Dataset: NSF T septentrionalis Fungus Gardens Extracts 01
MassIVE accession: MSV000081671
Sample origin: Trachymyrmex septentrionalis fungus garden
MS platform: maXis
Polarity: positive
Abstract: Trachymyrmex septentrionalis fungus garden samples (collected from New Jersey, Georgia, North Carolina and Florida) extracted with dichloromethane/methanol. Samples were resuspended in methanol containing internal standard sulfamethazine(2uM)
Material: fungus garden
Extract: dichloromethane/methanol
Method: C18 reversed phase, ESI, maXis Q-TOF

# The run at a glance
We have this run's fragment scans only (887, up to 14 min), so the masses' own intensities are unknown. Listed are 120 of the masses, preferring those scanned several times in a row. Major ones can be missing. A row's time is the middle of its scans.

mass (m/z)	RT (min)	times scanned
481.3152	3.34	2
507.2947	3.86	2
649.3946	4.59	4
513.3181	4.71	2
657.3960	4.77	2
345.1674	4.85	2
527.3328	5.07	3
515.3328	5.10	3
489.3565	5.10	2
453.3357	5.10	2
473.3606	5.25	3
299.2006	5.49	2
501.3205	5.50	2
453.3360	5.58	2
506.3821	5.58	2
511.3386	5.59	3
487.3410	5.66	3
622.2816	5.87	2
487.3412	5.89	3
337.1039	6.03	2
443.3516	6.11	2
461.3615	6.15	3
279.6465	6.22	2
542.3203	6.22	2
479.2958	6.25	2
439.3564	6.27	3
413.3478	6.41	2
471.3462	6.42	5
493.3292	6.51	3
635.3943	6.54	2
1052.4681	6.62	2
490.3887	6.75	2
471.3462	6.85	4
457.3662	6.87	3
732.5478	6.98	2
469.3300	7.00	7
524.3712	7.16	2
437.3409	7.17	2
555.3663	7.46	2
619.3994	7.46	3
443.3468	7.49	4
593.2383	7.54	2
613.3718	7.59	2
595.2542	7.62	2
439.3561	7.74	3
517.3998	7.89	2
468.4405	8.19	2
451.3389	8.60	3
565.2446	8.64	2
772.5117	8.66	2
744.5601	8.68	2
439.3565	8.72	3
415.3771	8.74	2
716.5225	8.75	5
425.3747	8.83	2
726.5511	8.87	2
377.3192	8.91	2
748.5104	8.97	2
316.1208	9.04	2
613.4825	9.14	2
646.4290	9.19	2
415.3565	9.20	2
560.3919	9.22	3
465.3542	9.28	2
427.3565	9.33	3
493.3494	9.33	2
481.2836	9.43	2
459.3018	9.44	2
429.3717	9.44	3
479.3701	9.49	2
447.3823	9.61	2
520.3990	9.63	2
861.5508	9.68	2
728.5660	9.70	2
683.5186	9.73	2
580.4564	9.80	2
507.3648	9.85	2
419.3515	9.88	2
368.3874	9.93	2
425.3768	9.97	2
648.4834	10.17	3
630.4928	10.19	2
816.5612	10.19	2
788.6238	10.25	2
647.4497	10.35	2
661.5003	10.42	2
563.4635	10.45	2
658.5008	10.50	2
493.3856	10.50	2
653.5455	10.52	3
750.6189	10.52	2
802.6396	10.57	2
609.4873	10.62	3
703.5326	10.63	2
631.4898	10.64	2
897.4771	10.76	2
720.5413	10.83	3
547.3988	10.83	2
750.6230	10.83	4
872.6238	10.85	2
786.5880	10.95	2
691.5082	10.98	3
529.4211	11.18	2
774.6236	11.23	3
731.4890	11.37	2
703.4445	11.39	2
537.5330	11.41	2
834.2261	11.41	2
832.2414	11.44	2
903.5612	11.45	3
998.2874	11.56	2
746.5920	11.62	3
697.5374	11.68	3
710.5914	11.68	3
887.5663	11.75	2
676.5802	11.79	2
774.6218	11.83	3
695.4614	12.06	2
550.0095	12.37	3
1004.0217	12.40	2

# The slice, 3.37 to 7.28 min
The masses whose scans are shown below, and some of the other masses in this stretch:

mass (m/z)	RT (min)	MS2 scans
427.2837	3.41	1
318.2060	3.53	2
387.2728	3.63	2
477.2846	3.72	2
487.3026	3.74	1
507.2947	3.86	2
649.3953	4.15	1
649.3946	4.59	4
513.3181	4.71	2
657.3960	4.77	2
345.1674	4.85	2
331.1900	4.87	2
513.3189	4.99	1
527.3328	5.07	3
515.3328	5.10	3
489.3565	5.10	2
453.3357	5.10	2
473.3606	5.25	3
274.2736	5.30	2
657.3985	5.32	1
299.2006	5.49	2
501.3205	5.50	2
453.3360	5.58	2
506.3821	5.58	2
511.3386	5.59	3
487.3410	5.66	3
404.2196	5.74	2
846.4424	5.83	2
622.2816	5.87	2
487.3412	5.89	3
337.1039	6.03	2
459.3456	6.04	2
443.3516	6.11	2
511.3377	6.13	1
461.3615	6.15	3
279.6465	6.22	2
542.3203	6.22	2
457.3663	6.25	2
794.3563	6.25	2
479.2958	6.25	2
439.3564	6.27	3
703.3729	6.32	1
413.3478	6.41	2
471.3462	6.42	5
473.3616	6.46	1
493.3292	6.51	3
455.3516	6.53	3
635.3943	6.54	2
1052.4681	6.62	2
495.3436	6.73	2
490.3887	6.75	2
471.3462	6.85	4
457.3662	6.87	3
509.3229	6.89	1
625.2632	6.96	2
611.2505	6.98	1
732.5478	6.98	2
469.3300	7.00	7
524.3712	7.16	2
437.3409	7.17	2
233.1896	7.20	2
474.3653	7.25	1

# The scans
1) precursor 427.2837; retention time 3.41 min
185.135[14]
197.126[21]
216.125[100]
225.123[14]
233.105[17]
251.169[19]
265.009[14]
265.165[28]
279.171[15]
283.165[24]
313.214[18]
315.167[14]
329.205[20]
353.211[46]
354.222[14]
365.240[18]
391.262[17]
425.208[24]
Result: Best ion formula, uncertain: C27H39O4+. Much of the strong signal is not assigned to this ion.

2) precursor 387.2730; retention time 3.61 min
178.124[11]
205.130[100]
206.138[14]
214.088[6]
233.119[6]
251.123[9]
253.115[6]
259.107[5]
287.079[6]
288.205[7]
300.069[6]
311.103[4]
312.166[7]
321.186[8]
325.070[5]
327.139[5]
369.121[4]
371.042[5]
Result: Composition C20H36N4NaO2+; not identified further. A better scan would help confirm this.

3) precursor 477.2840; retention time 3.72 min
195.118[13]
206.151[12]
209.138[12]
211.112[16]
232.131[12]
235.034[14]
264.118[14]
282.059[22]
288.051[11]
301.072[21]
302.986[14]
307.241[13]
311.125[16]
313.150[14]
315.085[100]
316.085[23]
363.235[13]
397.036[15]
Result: Best ion formula, uncertain: C27H41O7+. Much of the strong signal is not assigned to this ion.

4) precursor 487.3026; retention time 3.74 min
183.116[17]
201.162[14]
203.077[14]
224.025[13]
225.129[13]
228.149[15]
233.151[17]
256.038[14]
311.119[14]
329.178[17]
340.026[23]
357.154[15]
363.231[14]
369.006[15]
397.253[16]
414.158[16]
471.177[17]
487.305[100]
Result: Best ion formula, uncertain: C27H44NaO6+. This ion alone may not settle the call.

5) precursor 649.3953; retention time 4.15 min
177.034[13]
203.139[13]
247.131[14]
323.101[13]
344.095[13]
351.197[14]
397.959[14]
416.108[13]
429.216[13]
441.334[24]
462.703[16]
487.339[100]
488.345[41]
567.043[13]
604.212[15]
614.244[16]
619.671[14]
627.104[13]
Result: Best ion formula, uncertain: C36H57O10+. Much of the strong signal is not assigned to this ion.

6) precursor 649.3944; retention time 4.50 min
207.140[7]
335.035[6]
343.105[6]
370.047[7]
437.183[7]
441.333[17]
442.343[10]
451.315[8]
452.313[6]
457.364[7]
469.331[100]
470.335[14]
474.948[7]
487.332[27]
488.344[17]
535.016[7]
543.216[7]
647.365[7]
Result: C36H57O10+; most likely C36H56O10 as [M+H]+. No structure assigned. A better scan would help confirm this. (p = 0.71)

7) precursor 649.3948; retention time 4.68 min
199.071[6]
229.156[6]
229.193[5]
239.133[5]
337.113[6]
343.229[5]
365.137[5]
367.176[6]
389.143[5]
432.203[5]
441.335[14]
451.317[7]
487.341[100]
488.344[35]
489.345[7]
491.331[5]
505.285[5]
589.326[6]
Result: Best ion formula, uncertain: C34H58NaO10+. A better scan would help confirm this. (p = 0.78)

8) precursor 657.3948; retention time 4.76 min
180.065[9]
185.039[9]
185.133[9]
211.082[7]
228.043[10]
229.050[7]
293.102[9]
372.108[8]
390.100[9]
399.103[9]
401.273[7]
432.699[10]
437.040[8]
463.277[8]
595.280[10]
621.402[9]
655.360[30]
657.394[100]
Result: Best ion formula, uncertain: C36H58NaO9+. This ion alone may not settle the call.

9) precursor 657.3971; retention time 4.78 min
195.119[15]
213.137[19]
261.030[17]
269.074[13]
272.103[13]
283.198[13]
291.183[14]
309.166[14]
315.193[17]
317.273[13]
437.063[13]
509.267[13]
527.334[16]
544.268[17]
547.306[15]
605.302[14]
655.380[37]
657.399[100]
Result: Best ion formula, uncertain: C36H58NaO9+. This ion alone may not settle the call.

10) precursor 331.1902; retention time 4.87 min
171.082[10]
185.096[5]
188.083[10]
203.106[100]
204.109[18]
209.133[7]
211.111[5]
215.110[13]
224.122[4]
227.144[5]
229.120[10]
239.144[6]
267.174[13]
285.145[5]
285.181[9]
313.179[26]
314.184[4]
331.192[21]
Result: [M+H]+ of C20H26O4; probably 15-Hydroxy-7-oxodehydroabietic acid, CC(C)(O)c1ccc2c(c1)C(=O)CC1C(C)(C(=O)O)CCCC21C or a near isomer. (p = 0.77). Class: Prenol lipids.
Structure candidates for C20H26O4 [M+H]+, most likely first:
- 28% 15-Hydroxy-7-oxodehydroabietic acid, CC(C)(O)c1ccc2c(c1)C(=O)CC1C(C)(C(=O)O)CCCC21C
- 72% other

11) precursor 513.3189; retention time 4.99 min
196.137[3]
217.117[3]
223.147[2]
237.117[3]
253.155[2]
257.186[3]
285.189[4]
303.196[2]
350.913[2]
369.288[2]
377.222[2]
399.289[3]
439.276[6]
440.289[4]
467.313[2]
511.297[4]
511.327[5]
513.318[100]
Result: Best ion formula, uncertain: C29H46NaO6+.

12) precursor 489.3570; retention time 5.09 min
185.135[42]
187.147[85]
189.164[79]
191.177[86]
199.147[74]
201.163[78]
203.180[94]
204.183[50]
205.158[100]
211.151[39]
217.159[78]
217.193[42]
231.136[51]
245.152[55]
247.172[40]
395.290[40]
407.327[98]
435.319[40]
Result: Composition C30H49O5+; not identified further.

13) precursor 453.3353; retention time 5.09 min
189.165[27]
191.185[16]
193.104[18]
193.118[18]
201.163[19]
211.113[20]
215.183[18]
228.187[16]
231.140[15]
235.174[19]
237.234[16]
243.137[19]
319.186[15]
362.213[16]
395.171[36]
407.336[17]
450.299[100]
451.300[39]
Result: Best ion formula, uncertain: C30H45O3+. Much of the strong signal is not assigned to this ion.

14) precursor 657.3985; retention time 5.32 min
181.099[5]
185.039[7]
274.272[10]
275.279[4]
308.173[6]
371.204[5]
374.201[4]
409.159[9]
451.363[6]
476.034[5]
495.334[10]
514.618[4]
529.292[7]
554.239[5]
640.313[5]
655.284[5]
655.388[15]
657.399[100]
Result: Best ion formula, uncertain: C36H58NaO9+. A better scan would help confirm this.

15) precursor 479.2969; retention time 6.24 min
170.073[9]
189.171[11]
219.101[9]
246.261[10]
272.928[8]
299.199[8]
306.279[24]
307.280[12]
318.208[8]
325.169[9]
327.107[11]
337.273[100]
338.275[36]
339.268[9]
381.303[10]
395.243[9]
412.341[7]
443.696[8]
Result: A weak lead: LPE 18:2, C23H44NO7P, [M+H]+. What was isolated is the M+1 isotope of that ion. (p = 0.57)

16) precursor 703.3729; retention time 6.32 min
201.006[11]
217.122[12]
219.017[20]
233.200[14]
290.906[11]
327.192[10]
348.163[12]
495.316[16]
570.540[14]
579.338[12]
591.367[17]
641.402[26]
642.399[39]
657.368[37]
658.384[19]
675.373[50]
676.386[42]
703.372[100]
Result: Losses from the precursor: CH2O2 to 657.368.

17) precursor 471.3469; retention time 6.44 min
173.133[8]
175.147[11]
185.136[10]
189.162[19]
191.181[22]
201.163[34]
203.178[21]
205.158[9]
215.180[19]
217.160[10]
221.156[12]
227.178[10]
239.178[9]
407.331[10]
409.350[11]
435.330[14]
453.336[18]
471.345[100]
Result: Composition C30H47O4+; not identified further.

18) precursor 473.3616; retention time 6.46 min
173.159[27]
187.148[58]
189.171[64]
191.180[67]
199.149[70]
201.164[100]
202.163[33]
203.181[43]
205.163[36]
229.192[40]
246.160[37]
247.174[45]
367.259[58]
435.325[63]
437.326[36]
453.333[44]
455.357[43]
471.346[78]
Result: Composition C30H49O4+; not identified further.

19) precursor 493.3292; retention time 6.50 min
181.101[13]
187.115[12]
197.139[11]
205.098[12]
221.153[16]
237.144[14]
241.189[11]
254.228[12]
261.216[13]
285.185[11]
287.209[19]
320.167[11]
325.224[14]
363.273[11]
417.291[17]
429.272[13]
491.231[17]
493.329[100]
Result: Best ion formula, uncertain: C30H46NaO4+. A better scan would help confirm this.

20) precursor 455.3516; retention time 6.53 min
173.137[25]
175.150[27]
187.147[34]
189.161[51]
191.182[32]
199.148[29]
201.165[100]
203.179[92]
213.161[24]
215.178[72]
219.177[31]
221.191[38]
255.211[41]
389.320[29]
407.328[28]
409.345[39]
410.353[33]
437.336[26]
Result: Composition C30H47O3+; not identified further.

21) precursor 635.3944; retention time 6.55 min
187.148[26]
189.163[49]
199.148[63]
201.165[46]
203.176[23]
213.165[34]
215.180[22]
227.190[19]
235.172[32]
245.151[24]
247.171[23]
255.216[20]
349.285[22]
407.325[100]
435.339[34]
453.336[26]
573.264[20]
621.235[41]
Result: Composition C39H55O7+; not identified further. A better scan would help confirm this. Much of the strong signal is not assigned to this ion.

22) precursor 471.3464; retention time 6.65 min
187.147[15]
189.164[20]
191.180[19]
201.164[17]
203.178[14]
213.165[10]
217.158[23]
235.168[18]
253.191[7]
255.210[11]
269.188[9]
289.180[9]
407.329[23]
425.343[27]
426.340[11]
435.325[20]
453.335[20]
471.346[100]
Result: C30H47O4+; most likely C30H46O4 as [M+H]+. No structure assigned. (p = 0.92)

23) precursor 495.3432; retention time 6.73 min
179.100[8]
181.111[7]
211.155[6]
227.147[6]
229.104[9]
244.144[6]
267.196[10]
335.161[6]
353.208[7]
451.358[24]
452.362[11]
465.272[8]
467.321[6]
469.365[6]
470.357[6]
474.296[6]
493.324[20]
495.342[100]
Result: Best ion formula, uncertain: C30H48NaO4+.

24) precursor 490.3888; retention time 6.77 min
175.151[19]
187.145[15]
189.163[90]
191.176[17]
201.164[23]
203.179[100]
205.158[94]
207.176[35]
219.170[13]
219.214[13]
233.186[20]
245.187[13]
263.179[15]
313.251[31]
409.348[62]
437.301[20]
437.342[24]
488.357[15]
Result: Tentatively Maslinic acid, CC1(C)CCC2(C(=O)O)CCC3(C)C(=CCC4C5(C)CC(O)C(O)C(C)(C)C5CCC43C)C2C1 (C30H48O4, [M+NH4]+). (p = 0.56). Class: Prenol lipids.
Structure candidates for C30H48O4 [M+NH4]+, most likely first:
- 56% Maslinic acid, CC1(C)CCC2(C(=O)O)CCC3(C)C(=CCC4C5(C)CC(O)C(O)C(C)(C)C5CCC43C)C2C1
- 8% Echinocystic acid, CC1(C)CCC2(C(=O)O)C(O)CC3(C)C(=CCC4C5(C)CCC(O)C(C)(C)C5CCC43C)C2C1
- 6% Priverogenin A, CC1(C)CC(O)C2(C=O)C(O)CC3(C)C(=CCC4C5(C)CCC(O)C(C)(C)C5CCC43C)C2C1
- 3% CC1C(O)CC2(C(=O)O)CCC3(C)C(=CCC4C5(C)CCC(O)C(C)(C)C5CCC43C)C2C1C
- 27% other

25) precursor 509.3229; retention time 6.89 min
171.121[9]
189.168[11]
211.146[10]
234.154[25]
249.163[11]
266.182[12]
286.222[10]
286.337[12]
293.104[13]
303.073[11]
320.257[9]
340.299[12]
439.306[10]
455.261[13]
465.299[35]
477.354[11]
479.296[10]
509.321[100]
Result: Composition C30H46NaO5+; not identified further. This ion alone may not settle the call.

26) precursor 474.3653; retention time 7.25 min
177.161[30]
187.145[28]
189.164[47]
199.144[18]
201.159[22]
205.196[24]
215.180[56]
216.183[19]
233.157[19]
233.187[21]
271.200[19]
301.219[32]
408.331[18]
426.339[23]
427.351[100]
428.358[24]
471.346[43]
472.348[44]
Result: Best ion formula, uncertain: C30H49O4+. What was isolated is the M+1 isotope of that ion.

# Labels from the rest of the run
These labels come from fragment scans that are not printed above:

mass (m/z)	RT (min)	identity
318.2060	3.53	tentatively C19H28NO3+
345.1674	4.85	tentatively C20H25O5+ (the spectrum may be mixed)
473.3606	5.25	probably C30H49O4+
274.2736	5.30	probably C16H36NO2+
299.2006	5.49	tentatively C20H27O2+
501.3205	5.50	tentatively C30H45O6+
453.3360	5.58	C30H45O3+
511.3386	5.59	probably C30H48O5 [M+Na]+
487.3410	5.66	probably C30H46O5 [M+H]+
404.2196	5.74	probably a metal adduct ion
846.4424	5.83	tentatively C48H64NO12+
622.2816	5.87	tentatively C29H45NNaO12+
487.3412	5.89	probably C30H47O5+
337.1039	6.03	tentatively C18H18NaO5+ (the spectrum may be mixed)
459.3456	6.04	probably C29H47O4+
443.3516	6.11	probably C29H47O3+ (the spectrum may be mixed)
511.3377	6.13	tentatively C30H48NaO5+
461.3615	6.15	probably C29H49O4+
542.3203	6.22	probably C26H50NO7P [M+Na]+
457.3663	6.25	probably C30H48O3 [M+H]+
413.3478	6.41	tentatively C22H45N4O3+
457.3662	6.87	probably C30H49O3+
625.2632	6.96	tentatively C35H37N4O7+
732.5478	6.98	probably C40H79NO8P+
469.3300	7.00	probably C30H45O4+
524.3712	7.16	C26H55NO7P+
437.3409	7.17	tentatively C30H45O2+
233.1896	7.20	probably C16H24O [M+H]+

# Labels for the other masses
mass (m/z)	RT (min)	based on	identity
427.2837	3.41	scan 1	tentatively C27H39O4+ (the spectrum may be mixed)
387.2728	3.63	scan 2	probably C20H36N4NaO2+
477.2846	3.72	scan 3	tentatively C27H41O7+ (the spectrum may be mixed)
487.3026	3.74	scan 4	tentatively C27H44NaO6+
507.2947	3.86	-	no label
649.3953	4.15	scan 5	tentatively C36H57O10+ (the spectrum may be mixed)
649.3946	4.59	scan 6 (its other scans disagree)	probably C36H56O10 [M+H]+
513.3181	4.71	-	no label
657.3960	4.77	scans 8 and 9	tentatively C36H58NaO9+
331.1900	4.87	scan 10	likely 15-Hydroxy-7-oxodehydroabietic acid or an isomer, C20H26O4 [M+H]+
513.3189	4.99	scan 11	tentatively C29H46NaO6+
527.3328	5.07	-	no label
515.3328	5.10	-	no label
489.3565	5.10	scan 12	probably C30H49O5+
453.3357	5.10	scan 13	tentatively C30H45O3+ (the spectrum may be mixed)
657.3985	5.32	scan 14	tentatively C36H58NaO9+
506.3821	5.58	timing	probably [M+NH4]+ of the molecule that gives 511.3386 (C30H48O5)
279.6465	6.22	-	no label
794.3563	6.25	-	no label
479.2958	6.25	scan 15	perhaps an isotope peak of C23H45NO7P+
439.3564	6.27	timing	probably [M+H-H2O]+ of the molecule that gives 457.3663 (C30H48O3)
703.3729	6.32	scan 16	no label
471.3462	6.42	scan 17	probably C30H47O4+
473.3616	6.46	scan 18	probably C30H49O4+
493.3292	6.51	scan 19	tentatively C30H46NaO4+
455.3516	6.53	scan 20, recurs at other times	probably C30H47O3+ (perhaps background, or a peak's tail)
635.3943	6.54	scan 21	probably C39H55O7+ (the spectrum may be mixed)
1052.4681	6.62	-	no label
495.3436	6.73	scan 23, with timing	probably [M+Na]+ of the molecule that gives 490.3887 (tentatively Maslinic acid)
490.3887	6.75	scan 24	tentatively Maslinic acid, C30H48O4 [M+NH4]+
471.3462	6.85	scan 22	probably C30H46O4 [M+H]+
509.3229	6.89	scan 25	probably C30H46NaO5+
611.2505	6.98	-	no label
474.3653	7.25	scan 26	perhaps an isotope peak of C30H49O4+

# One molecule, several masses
- At 5.59 min, 2 masses probably come from one molecule, C30H48O5: 511.3386 [M+Na]+ and 506.3821 [M+NH4]+.
- At 6.25 min, 2 masses probably come from one molecule, C30H48O3: 457.3663 [M+H]+ and 439.3564 [M+H-H2O]+.
- At 6.75 min, 2 masses probably come from one molecule, tentatively Maslinic acid (C30H48O4): 490.3887 [M+NH4]+ and 495.3436 [M+Na]+.